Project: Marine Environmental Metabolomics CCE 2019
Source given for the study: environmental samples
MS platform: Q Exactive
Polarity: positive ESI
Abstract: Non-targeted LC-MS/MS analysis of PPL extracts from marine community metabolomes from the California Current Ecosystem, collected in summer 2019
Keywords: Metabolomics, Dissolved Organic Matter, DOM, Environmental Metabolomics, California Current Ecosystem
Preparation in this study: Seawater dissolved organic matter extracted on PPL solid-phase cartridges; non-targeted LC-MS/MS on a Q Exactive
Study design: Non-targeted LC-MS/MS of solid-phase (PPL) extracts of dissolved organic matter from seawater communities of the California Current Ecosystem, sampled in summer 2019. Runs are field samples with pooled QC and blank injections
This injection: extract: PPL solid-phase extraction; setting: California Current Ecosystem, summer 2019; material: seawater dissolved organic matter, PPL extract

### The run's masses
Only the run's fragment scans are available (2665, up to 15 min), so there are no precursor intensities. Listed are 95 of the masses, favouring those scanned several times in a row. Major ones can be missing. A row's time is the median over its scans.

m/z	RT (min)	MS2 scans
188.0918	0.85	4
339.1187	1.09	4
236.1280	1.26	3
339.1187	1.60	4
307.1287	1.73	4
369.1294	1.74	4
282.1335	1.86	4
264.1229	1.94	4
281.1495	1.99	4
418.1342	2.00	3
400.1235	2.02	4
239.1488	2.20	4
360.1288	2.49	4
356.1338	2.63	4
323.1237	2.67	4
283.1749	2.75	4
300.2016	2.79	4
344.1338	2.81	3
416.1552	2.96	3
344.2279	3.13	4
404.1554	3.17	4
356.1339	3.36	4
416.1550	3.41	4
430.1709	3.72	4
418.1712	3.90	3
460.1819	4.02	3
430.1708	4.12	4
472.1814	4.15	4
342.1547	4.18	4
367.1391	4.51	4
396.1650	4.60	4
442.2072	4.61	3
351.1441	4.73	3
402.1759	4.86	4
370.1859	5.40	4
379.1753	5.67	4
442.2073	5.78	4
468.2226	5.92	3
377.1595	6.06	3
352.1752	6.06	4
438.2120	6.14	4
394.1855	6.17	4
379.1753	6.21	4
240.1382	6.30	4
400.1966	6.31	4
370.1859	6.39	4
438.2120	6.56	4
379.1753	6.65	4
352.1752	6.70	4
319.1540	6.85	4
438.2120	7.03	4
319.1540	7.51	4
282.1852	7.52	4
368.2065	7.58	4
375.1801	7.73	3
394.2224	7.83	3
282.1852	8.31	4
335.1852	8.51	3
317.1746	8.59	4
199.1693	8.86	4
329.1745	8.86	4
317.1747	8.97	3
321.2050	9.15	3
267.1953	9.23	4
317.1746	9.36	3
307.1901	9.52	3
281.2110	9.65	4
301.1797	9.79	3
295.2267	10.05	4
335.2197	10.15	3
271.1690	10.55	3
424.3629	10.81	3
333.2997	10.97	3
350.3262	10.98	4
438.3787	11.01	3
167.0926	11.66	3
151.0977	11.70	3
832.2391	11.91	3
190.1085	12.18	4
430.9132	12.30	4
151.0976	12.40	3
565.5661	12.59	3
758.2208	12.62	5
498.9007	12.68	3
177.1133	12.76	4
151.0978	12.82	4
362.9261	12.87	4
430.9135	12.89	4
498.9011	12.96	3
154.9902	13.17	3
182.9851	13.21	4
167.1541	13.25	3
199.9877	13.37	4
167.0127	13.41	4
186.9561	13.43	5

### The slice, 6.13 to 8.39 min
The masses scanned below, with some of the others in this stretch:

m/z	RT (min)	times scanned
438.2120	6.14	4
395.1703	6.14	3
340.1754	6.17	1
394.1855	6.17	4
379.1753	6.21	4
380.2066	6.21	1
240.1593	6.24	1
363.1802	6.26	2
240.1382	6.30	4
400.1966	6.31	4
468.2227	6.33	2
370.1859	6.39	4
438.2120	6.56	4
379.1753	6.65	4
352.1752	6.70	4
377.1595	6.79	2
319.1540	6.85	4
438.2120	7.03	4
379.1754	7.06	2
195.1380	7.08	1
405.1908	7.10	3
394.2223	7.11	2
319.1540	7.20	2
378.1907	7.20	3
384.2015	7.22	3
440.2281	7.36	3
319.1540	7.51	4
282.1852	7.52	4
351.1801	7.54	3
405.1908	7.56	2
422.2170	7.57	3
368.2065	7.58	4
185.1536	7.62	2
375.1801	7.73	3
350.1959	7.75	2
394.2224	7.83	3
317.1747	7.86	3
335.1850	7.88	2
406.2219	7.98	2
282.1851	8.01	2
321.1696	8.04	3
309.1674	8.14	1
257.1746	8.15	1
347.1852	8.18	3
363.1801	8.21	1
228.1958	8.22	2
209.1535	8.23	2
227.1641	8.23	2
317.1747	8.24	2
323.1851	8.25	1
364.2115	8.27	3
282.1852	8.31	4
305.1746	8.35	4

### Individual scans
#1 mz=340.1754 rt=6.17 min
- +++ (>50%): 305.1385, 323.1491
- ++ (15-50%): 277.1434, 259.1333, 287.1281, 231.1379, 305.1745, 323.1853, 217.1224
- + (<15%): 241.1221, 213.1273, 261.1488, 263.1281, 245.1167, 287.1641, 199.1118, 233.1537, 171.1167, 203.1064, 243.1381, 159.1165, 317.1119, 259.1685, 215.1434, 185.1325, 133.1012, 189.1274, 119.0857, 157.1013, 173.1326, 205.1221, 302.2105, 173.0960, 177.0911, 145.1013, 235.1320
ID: C17H26NO6+; most likely C17H22O6 as [M+NH4]+. No structure assigned.
Peak assignments:
  323.1491 C17H23O6+
  305.1385 C17H21O5+
  287.1281 C17H19O4+
  277.1434 C16H21O4+
  263.1281 C15H19O4+
  261.1488 C16H21O3+
  259.1333 C16H19O3+
  243.1381 C16H19O2+
  233.1537 C15H21O2+
  231.1379 C15H19O2+
  217.1224 C14H17O2+
  215.1434 C15H19O+
  213.1273 C15H17O+
  205.1221 C13H17O2+
  203.1064 C13H15O2+
  199.1118 C14H15O+
  189.1274 C13H17O+
  185.1325 C14H17+
  177.0911 C11H13O2+
  173.1326 C13H17+
  171.1167 C13H15+
  159.1165 C12H15+
  119.0857 C9H11+

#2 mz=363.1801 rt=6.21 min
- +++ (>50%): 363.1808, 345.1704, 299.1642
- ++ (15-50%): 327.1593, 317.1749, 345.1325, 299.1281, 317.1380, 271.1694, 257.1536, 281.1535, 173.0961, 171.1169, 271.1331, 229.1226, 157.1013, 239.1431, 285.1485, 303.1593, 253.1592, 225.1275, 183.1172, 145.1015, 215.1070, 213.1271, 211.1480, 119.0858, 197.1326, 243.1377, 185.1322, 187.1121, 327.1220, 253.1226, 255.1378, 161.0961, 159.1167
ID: Ion formula C20H27O6+; adduct and structure open.
Peak assignments:
  363.1808 C20H27O6+ (precursor)
  345.1704 C20H25O5+
  327.1593 C20H23O4+
  317.1749 C19H25O4+
  303.1593 C18H23O4+
  299.1642 C19H23O3+
  299.1281 C18H19O4+
  285.1485 C18H21O3+
  271.1694 C18H23O2+
  271.1331 C17H19O3+
  257.1536 C17H21O2+
  253.1592 C18H21O+
  253.1226 C17H17O2+
  239.1431 C17H19O+
  229.1226 C15H17O2+
  225.1275 C16H17O+
  215.1070 C14H15O2+
  211.1480 C16H19+
  197.1326 C15H17+
  187.1121 C13H15O+
  185.1322 C14H17+
  183.1172 C14H15+
  171.1169 C13H15+
  161.0961 C11H13O+
  159.1167 C12H15+
  119.0858 C9H11+

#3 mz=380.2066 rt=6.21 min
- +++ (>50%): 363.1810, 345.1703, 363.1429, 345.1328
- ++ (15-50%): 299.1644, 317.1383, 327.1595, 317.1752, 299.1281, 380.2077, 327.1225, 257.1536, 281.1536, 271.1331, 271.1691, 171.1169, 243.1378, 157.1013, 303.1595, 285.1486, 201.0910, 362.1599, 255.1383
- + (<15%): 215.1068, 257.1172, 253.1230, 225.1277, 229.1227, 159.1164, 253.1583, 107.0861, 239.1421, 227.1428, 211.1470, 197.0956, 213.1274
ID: C20H30NO6+; most likely C20H26O6 as [M+NH4]+. No structure assigned.
Peak assignments:
  380.2077 C20H30NO6+ (precursor)
  363.1810 C20H27O6+
  345.1703 C20H25O5+
  327.1595 C20H23O4+
  317.1752 C19H25O4+
  317.1383 C18H21O5+
  303.1595 C18H23O4+
  299.1644 C19H23O3+
  299.1281 C18H19O4+
  285.1486 C18H21O3+
  281.1536 C19H21O2+
  271.1331 C17H19O3+
  257.1536 C17H21O2+
  255.1383 C17H19O2+
  253.1230 C17H17O2+
  229.1227 C15H17O2+
  215.1068 C14H15O2+
  213.1274 C15H17O+
  201.0910 C13H13O2+
  171.1169 C13H15+
  107.0861 C8H11+

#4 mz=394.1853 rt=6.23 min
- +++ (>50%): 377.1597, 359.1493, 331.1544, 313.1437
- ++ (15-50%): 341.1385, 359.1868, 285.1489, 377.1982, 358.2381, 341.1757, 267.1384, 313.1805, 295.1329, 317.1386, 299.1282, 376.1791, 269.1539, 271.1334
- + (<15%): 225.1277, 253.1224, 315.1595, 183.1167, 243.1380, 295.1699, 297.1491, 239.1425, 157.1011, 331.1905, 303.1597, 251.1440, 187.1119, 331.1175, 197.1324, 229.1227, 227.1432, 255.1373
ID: C20H28NO7+; most likely C20H24O7 as [M+NH4]+. No structure assigned.
Peak assignments:
  377.1597 C20H25O7+
  359.1493 C20H23O6+
  341.1385 C20H21O5+
  331.1544 C19H23O5+
  317.1386 C18H21O5+
  315.1595 C19H23O4+
  313.1437 C19H21O4+
  303.1597 C18H23O4+
  299.1282 C18H19O4+
  297.1491 C19H21O3+
  295.1329 C19H19O3+
  285.1489 C18H21O3+
  271.1334 C17H19O3+
  269.1539 C18H21O2+
  267.1384 C18H19O2+
  253.1224 C17H17O2+
  251.1440 C18H19O+
  243.1380 C16H19O2+
  229.1227 C15H17O2+
  227.1432 C16H19O+
  225.1277 C16H17O+
  197.1324 C15H17+
  187.1119 C13H15O+
  183.1167 C14H15+

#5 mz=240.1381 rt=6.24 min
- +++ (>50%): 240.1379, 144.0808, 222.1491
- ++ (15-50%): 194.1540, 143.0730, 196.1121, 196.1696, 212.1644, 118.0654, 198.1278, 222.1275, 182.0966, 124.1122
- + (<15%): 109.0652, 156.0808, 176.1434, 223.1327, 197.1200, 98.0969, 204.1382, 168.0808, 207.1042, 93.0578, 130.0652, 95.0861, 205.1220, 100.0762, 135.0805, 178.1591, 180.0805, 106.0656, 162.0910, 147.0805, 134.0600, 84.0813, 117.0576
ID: C16H18NO+; most likely C16H17NO as [M+H]+. No structure assigned.
Ranked candidates for C16H17NO [M+H]+:
  3-methyl-10-pyridin-3-yldeca-3,5,7,9-tetraen-2-one, CC(=O)C(C)=CC=CC=CC=Cc1cccnc1, p=0.37
  other, p=0.63
Peak assignments:
  240.1379 C16H18NO+ (precursor)
  198.1278 C14H16N+
  197.1200 C14H15N+•
  196.1121 C14H14N+
  182.0966 C13H12N+
  180.0805 C13H10N+
  168.0808 C12H10N+
  162.0910 C10H12NO+
  156.0808 C11H10N+
  147.0805 C10H11O+
  144.0808 C10H10N+
  143.0730 C10H9N+•
  135.0805 C9H11O+
  134.0600 C8H8NO+
  130.0652 C9H8N+
  124.1122 C8H14N+
  118.0654 C8H8N+
  109.0652 C7H9O+
  106.0656 C7H8N+
  100.0762 C5H10NO+
  98.0969 C6H12N+
  95.0861 C7H11+
  84.0813 C5H10N+

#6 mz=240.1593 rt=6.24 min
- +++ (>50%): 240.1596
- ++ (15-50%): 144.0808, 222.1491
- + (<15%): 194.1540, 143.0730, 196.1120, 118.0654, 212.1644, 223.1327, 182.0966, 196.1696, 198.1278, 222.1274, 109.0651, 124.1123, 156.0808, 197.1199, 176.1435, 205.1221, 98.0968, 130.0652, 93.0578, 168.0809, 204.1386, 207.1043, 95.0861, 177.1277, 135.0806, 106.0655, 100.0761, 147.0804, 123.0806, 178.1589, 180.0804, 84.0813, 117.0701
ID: Ion formula C13H22NO3+; adduct and structure open.
Peak assignments:
  240.1596 C13H22NO3+ (precursor)
  223.1327 C13H19O3+
  222.1491 C13H20NO2+
  212.1644 C12H22NO2+
  205.1221 C13H17O2+
  204.1386 C13H18NO+
  196.1696 C12H22NO+
  194.1540 C12H20NO+
  178.1589 C12H20N+
  177.1277 C12H17O+
  176.1435 C12H18N+
  156.0808 C11H10N+
  147.0804 C10H11O+
  144.0808 C10H10N+
  143.0730 C10H9N+•
  135.0806 C9H11O+
  130.0652 C9H8N+
  124.1123 C8H14N+
  123.0806 C8H11O+
  118.0654 C8H8N+
  117.0701 C9H9+
  109.0651 C7H9O+
  106.0655 C7H8N+
  100.0761 C5H10NO+
  98.0968 C6H12N+
  95.0861 C7H11+
  84.0813 C5H10N+

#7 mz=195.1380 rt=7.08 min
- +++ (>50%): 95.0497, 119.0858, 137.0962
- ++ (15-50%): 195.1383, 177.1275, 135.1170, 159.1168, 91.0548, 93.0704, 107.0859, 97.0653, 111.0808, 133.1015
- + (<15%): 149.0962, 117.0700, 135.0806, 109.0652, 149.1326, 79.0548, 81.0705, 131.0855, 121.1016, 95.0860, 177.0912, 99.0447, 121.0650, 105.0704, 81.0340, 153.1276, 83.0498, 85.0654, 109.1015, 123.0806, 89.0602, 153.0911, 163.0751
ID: Ion formula C12H19O2+; adduct and structure open.
Peak assignments:
  195.1383 C12H19O2+ (precursor)
  177.1275 C12H17O+
  159.1168 C12H15+
  153.1276 C10H17O+
  149.1326 C11H17+
  149.0962 C10H13O+
  137.0962 C9H13O+
  135.1170 C10H15+
  135.0806 C9H11O+
  131.0855 C10H11+
  121.1016 C9H13+
  121.0650 C8H9O+
  119.0858 C9H11+
  117.0700 C9H9+
  111.0808 C7H11O+
  109.0652 C7H9O+
  107.0859 C8H11+
  105.0704 C8H9+
  99.0447 C5H7O2+
  97.0653 C6H9O+
  95.0860 C7H11+
  95.0497 C6H7O+
  93.0704 C7H9+
  91.0548 C7H7+
  83.0498 C5H7O+
  81.0705 C6H9+
  81.0340 C5H5O+
  79.0548 C6H7+

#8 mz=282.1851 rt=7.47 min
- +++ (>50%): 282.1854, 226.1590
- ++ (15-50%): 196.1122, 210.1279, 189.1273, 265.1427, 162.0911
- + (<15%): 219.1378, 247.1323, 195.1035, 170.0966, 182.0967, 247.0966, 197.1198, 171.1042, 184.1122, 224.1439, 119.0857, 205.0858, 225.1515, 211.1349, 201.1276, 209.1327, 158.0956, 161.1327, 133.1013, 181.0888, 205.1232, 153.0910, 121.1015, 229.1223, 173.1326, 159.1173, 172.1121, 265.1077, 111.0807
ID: Ion formula C19H24NO+; adduct and structure open.
Peak assignments:
  282.1854 C19H24NO+ (precursor)
  226.1590 C16H20N+
  224.1439 C16H18N+
  210.1279 C15H16N+
  209.1327 C16H17+
  201.1276 C14H17O+
  197.1198 C14H15N+•
  196.1122 C14H14N+
  189.1273 C13H17O+
  184.1122 C13H14N+
  182.0967 C13H12N+
  173.1326 C13H17+
  172.1121 C12H14N+
  171.1042 C12H13N+•
  170.0966 C12H12N+
  162.0911 C10H12NO+
  161.1327 C12H17+
  159.1173 C12H15+
  121.1015 C9H13+
  119.0857 C9H11+
  111.0807 C7H11O+

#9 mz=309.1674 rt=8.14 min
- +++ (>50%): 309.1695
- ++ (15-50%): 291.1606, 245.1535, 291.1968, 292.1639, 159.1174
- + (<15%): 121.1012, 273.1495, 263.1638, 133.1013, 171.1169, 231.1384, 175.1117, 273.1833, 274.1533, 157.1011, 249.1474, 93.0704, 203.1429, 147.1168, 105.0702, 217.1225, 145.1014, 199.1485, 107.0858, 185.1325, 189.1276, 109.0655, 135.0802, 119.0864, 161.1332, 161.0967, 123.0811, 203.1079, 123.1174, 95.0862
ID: Best ion formula, uncertain: C15H26NaO5+. Another ion of the same compound would help confirm this.
Peak assignments:
  309.1695 C15H26NaO5+ (precursor)
  249.1474 C13H22NaO3+
  231.1384 C15H19O2+
  217.1225 C14H17O2+
  203.1429 C14H19O+
  203.1079 C13H15O2+
  189.1276 C13H17O+
  185.1325 C14H17+
  175.1117 C12H15O+
  171.1169 C13H15+
  161.1332 C12H17+
  161.0967 C11H13O+
  159.1174 C12H15+
  147.1168 C11H15+
  135.0802 C9H11O+
  123.1174 C9H15+
  123.0811 C8H11O+
  121.1012 C9H13+
  119.0864 C9H11+
  109.0655 C7H9O+
  107.0858 C8H11+
  105.0702 C8H9+
  95.0862 C7H11+
  93.0704 C7H9+

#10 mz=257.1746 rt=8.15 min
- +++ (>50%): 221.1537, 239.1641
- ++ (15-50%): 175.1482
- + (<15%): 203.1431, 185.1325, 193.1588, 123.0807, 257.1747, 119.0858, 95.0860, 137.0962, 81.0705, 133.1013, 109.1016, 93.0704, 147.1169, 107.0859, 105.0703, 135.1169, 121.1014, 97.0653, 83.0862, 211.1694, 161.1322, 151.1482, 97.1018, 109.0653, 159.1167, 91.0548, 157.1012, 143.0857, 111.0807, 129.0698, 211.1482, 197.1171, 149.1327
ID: C14H25O4+; most likely C14H24O4 as [M+H]+. No structure assigned. Likely class: Fatty Acyls.
Peak assignments:
  257.1747 C14H25O4+ (precursor)
  239.1641 C14H23O3+
  221.1537 C14H21O2+
  203.1431 C14H19O+
  193.1588 C13H21O+
  185.1325 C14H17+
  175.1482 C13H19+
  137.0962 C9H13O+
  123.0807 C8H11O+
  119.0858 C9H11+
  109.1016 C8H13+
  95.0860 C7H11+
  93.0704 C7H9+
  81.0705 C6H9+

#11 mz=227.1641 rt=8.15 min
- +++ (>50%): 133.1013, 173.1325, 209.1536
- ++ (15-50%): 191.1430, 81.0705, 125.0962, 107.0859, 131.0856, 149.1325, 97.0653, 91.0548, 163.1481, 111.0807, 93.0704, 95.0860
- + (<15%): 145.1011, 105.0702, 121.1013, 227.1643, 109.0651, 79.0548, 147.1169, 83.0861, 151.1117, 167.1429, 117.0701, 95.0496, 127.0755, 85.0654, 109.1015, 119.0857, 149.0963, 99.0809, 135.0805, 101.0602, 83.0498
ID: Ion formula C13H23O3+; adduct and structure open.
Peak assignments:
  227.1643 C13H23O3+ (precursor)
  209.1536 C13H21O2+
  191.1430 C13H19O+
  173.1325 C13H17+
  167.1429 C11H19O+
  163.1481 C12H19+
  151.1117 C10H15O+
  149.1325 C11H17+
  147.1169 C11H15+
  131.0856 C10H11+
  127.0755 C7H11O2+
  125.0962 C8H13O+
  121.1013 C9H13+
  119.0857 C9H11+
  117.0701 C9H9+
  111.0807 C7H11O+
  109.1015 C8H13+
  109.0651 C7H9O+
  107.0859 C8H11+
  105.0702 C8H9+
  97.0653 C6H9O+
  95.0860 C7H11+
  95.0496 C6H7O+
  93.0704 C7H9+
  91.0548 C7H7+
  85.0654 C5H9O+
  83.0861 C6H11+
  81.0705 C6H9+
  79.0548 C6H7+

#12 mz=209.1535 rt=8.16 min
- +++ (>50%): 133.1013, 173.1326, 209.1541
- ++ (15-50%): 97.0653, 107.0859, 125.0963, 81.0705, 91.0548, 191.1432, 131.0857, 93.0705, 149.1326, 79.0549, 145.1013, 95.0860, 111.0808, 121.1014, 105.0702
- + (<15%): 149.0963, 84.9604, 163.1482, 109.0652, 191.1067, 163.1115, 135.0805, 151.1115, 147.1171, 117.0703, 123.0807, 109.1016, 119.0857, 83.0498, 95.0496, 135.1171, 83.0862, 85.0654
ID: Ion formula C13H21O2+; adduct and structure open.
Peak assignments:
  209.1541 C13H21O2+ (precursor)
  191.1432 C13H19O+
  173.1326 C13H17+
  163.1482 C12H19+
  163.1115 C11H15O+
  151.1115 C10H15O+
  149.1326 C11H17+
  149.0963 C10H13O+
  147.1171 C11H15+
  135.1171 C10H15+
  135.0805 C9H11O+
  131.0857 C10H11+
  125.0963 C8H13O+
  123.0807 C8H11O+
  121.1014 C9H13+
  119.0857 C9H11+
  111.0808 C7H11O+
  109.1016 C8H13+
  109.0652 C7H9O+
  107.0859 C8H11+
  105.0702 C8H9+
  97.0653 C6H9O+
  95.0860 C7H11+
  95.0496 C6H7O+
  93.0705 C7H9+
  91.0548 C7H7+
  85.0654 C5H9O+
  83.0862 C6H11+
  83.0498 C5H7O+
  81.0705 C6H9+
  79.0549 C6H7+

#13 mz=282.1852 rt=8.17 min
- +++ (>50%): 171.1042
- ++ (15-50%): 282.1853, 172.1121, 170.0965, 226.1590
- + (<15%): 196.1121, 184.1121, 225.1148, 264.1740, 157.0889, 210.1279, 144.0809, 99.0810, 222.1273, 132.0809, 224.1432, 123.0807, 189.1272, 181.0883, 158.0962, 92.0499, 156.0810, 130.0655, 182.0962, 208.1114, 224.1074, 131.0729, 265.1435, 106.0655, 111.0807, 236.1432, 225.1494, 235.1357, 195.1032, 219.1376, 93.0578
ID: Ion formula C19H24NO+; adduct and structure open.
Peak assignments:
  282.1853 C19H24NO+ (precursor)
  226.1590 C16H20N+
  225.1148 C15H15NO+•
  210.1279 C15H16N+
  196.1121 C14H14N+
  189.1272 C13H17O+
  184.1121 C13H14N+
  172.1121 C12H14N+
  171.1042 C12H13N+•
  170.0965 C12H12N+
  158.0962 C11H12N+
  144.0809 C10H10N+
  132.0809 C9H10N+
  123.0807 C8H11O+
  99.0810 C6H11O+

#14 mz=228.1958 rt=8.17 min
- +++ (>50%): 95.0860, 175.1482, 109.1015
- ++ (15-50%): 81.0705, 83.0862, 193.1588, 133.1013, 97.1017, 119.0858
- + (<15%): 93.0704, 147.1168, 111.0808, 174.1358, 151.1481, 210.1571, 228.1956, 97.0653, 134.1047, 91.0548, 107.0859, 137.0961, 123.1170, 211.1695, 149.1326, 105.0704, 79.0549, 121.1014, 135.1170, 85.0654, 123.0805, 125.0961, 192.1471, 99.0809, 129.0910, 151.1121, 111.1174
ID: Ion formula C13H26NO2+; adduct and structure open. Likely class: Fatty Acyls.
Peak assignments:
  228.1956 C13H26NO2+ (precursor)
  211.1695 C13H23O2+
  193.1588 C13H21O+
  175.1482 C13H19+
  151.1481 C11H19+
  149.1326 C11H17+
  147.1168 C11H15+
  135.1170 C10H15+
  125.0961 C8H13O+
  123.1170 C9H15+
  123.0805 C8H11O+
  121.1014 C9H13+
  119.0858 C9H11+
  111.0808 C7H11O+
  109.1015 C8H13+
  107.0859 C8H11+
  105.0704 C8H9+
  97.1017 C7H13+
  97.0653 C6H9O+
  95.0860 C7H11+
  93.0704 C7H9+
  91.0548 C7H7+
  85.0654 C5H9O+
  83.0862 C6H11+
  81.0705 C6H9+
  79.0549 C6H7+

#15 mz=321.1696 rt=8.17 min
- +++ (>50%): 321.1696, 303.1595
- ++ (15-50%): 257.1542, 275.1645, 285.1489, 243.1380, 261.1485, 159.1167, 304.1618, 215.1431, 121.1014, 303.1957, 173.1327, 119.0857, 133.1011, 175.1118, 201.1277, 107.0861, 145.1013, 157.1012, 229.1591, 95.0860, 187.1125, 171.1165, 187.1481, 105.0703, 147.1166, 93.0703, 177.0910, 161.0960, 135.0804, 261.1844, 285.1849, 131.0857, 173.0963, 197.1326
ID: C18H25O5+; most likely C18H24O5 as [M+H]+. No structure assigned.
Peak assignments:
  321.1696 C18H25O5+ (precursor)
  303.1595 C18H23O4+
  285.1489 C18H21O3+
  275.1645 C17H23O3+
  261.1485 C16H21O3+
  257.1542 C17H21O2+
  243.1380 C16H19O2+
  229.1591 C16H21O+
  215.1431 C15H19O+
  201.1277 C14H17O+
  197.1326 C15H17+
  187.1481 C14H19+
  187.1125 C13H15O+
  177.0910 C11H13O2+
  175.1118 C12H15O+
  173.1327 C13H17+
  171.1165 C13H15+
  161.0960 C11H13O+
  159.1167 C12H15+
  147.1166 C11H15+
  135.0804 C9H11O+
  131.0857 C10H11+
  121.1014 C9H13+
  119.0857 C9H11+
  107.0861 C8H11+
  105.0703 C8H9+
  95.0860 C7H11+
  93.0703 C7H9+

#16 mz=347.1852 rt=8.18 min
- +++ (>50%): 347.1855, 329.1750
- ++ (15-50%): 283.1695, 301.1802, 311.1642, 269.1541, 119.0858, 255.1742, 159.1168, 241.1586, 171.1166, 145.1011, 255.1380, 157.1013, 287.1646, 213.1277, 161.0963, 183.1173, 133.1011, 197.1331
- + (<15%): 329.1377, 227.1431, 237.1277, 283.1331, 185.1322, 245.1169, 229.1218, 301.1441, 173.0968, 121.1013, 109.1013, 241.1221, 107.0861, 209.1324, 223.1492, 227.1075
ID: Ion formula C20H27O5+; adduct and structure open.
Peak assignments:
  347.1855 C20H27O5+ (precursor)
  329.1750 C20H25O4+
  311.1642 C20H23O3+
  301.1802 C19H25O3+
  301.1441 C18H21O4+
  287.1646 C18H23O3+
  283.1695 C19H23O2+
  283.1331 C18H19O3+
  269.1541 C18H21O2+
  255.1380 C17H19O2+
  241.1586 C17H21O+
  237.1277 C17H17O+
  227.1431 C16H19O+
  227.1075 C15H15O2+
  223.1492 C17H19+
  213.1277 C15H17O+
  209.1324 C16H17+
  197.1331 C15H17+
  185.1322 C14H17+
  183.1173 C14H15+
  171.1166 C13H15+
  161.0963 C11H13O+
  159.1168 C12H15+
  121.1013 C9H13+
  119.0858 C9H11+
  109.1013 C8H13+
  107.0861 C8H11+

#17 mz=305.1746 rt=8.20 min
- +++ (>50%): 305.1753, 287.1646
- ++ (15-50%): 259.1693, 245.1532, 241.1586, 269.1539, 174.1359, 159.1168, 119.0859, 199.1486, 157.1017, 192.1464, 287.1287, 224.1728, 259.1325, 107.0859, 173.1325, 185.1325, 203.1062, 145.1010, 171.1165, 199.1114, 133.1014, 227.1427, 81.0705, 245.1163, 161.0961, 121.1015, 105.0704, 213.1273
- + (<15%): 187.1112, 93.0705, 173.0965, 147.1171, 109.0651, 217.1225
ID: Ion formula C18H25O4+; adduct and structure open.
Peak assignments:
  305.1753 C18H25O4+ (precursor)
  287.1646 C18H23O3+
  269.1539 C18H21O2+
  259.1693 C17H23O2+
  241.1586 C17H21O+
  217.1225 C14H17O2+
  213.1273 C15H17O+
  199.1486 C15H19+
  185.1325 C14H17+
  173.1325 C13H17+
  171.1165 C13H15+
  161.0961 C11H13O+
  159.1168 C12H15+
  147.1171 C11H15+
  121.1015 C9H13+
  119.0859 C9H11+
  109.0651 C7H9O+
  107.0859 C8H11+
  105.0704 C8H9+
  93.0705 C7H9+
  81.0705 C6H9+

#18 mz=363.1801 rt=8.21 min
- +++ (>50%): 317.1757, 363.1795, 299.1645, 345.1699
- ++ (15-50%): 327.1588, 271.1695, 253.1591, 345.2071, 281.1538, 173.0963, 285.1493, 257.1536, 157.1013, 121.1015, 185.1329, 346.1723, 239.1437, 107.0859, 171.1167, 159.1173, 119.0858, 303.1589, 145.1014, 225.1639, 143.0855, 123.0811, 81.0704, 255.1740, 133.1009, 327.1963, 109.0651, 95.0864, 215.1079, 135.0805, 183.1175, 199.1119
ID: Ion formula C20H27O6+; adduct and structure open.
Peak assignments:
  363.1795 C20H27O6+ (precursor)
  345.1699 C20H25O5+
  317.1757 C19H25O4+
  299.1645 C19H23O3+
  285.1493 C18H21O3+
  281.1538 C19H21O2+
  271.1695 C18H23O2+
  257.1536 C17H21O2+
  253.1591 C18H21O+
  239.1437 C17H19O+
  225.1639 C17H21+
  215.1079 C14H15O2+
  199.1119 C14H15O+
  185.1329 C14H17+
  183.1175 C14H15+
  171.1167 C13H15+
  159.1173 C12H15+
  143.0855 C11H11+
  135.0805 C9H11O+
  123.0811 C8H11O+
  121.1015 C9H13+
  119.0858 C9H11+
  109.0651 C7H9O+
  107.0859 C8H11+
  95.0864 C7H11+
  81.0704 C6H9+

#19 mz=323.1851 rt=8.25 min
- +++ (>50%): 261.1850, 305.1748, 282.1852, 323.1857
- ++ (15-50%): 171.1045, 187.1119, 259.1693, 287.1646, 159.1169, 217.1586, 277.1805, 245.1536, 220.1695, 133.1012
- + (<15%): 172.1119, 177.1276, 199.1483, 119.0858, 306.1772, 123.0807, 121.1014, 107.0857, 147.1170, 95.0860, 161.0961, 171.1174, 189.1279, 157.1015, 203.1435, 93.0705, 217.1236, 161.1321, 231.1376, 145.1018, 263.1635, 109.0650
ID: C18H27O5+; most likely C18H26O5 as [M+H]+. No structure assigned.
Peak assignments:
  323.1857 C18H27O5+ (precursor)
  305.1748 C18H25O4+
  287.1646 C18H23O3+
  277.1805 C17H25O3+
  261.1850 C17H25O2+
  259.1693 C17H23O2+
  245.1536 C16H21O2+
  217.1586 C15H21O+
  217.1236 C14H17O2+
  203.1435 C14H19O+
  199.1483 C15H19+
  189.1279 C13H17O+
  187.1119 C13H15O+
  177.1276 C12H17O+
  171.1174 C13H15+
  161.1321 C12H17+
  161.0961 C11H13O+
  159.1169 C12H15+
  147.1170 C11H15+
  123.0807 C8H11O+
  121.1014 C9H13+
  119.0858 C9H11+
  109.0650 C7H9O+
  107.0857 C8H11+
  95.0860 C7H11+
  93.0705 C7H9+

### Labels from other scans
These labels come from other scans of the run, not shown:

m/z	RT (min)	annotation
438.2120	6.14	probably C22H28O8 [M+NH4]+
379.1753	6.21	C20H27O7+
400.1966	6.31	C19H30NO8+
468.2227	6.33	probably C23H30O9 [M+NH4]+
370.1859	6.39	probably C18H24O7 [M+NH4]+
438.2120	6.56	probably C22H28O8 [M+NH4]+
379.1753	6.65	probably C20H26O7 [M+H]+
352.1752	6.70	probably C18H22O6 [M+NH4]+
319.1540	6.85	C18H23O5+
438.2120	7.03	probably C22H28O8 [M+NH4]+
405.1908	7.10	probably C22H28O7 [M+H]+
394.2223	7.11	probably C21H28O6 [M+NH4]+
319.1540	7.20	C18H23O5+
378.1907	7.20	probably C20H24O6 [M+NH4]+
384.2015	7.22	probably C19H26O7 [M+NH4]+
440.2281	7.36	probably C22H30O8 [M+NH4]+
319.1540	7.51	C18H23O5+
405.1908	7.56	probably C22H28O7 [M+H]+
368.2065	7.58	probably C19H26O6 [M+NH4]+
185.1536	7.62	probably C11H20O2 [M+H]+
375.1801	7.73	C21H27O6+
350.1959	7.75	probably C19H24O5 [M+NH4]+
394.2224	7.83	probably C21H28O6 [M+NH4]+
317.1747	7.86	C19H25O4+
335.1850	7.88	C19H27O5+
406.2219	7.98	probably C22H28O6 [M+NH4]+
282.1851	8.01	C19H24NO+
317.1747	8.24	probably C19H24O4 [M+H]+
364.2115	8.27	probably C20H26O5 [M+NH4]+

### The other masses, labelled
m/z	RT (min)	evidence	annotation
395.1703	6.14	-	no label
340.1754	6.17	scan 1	probably C17H22O6 [M+NH4]+
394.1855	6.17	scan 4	probably C20H24O7 [M+NH4]+
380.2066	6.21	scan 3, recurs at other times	probably C20H26O6 [M+NH4]+ (perhaps background, or a peak's tail)
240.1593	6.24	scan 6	C13H22NO3+
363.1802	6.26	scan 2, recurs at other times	C20H27O6+ (perhaps background, or a peak's tail)
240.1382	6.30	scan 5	probably C16H17NO [M+H]+
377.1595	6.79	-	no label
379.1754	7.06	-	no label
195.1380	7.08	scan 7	C12H19O2+
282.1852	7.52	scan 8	C19H24NO+
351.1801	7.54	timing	probably [M+H]+ of the molecule that gives 368.2065 (C19H26O6)
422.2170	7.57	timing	probably [M+NH4]+ of the molecule that gives 405.1908 (C22H28O7)
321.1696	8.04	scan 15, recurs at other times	probably C18H24O5 [M+H]+ (perhaps background, or a peak's tail)
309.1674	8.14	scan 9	tentatively C15H26NaO5+
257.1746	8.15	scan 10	probably C14H24O4 [M+H]+
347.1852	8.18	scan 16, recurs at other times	C20H27O5+ (perhaps background, or a peak's tail)
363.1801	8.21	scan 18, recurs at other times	C20H27O6+ (perhaps background, or a peak's tail)
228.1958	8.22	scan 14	C13H26NO2+
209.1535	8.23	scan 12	C13H21O2+
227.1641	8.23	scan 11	C13H23O3+
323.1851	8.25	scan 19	probably C18H26O5 [M+H]+
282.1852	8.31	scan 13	C19H24NO+
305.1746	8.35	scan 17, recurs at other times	C18H25O4+ (perhaps background, or a peak's tail)

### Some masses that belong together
- At 7.56 min, 2 masses probably come from one molecule, C22H28O7: 405.1908 [M+H]+ and 422.2170 [M+NH4]+.
- At 7.58 min, 2 masses probably come from one molecule, C19H26O6: 368.2065 [M+NH4]+ and 351.1801 [M+H]+.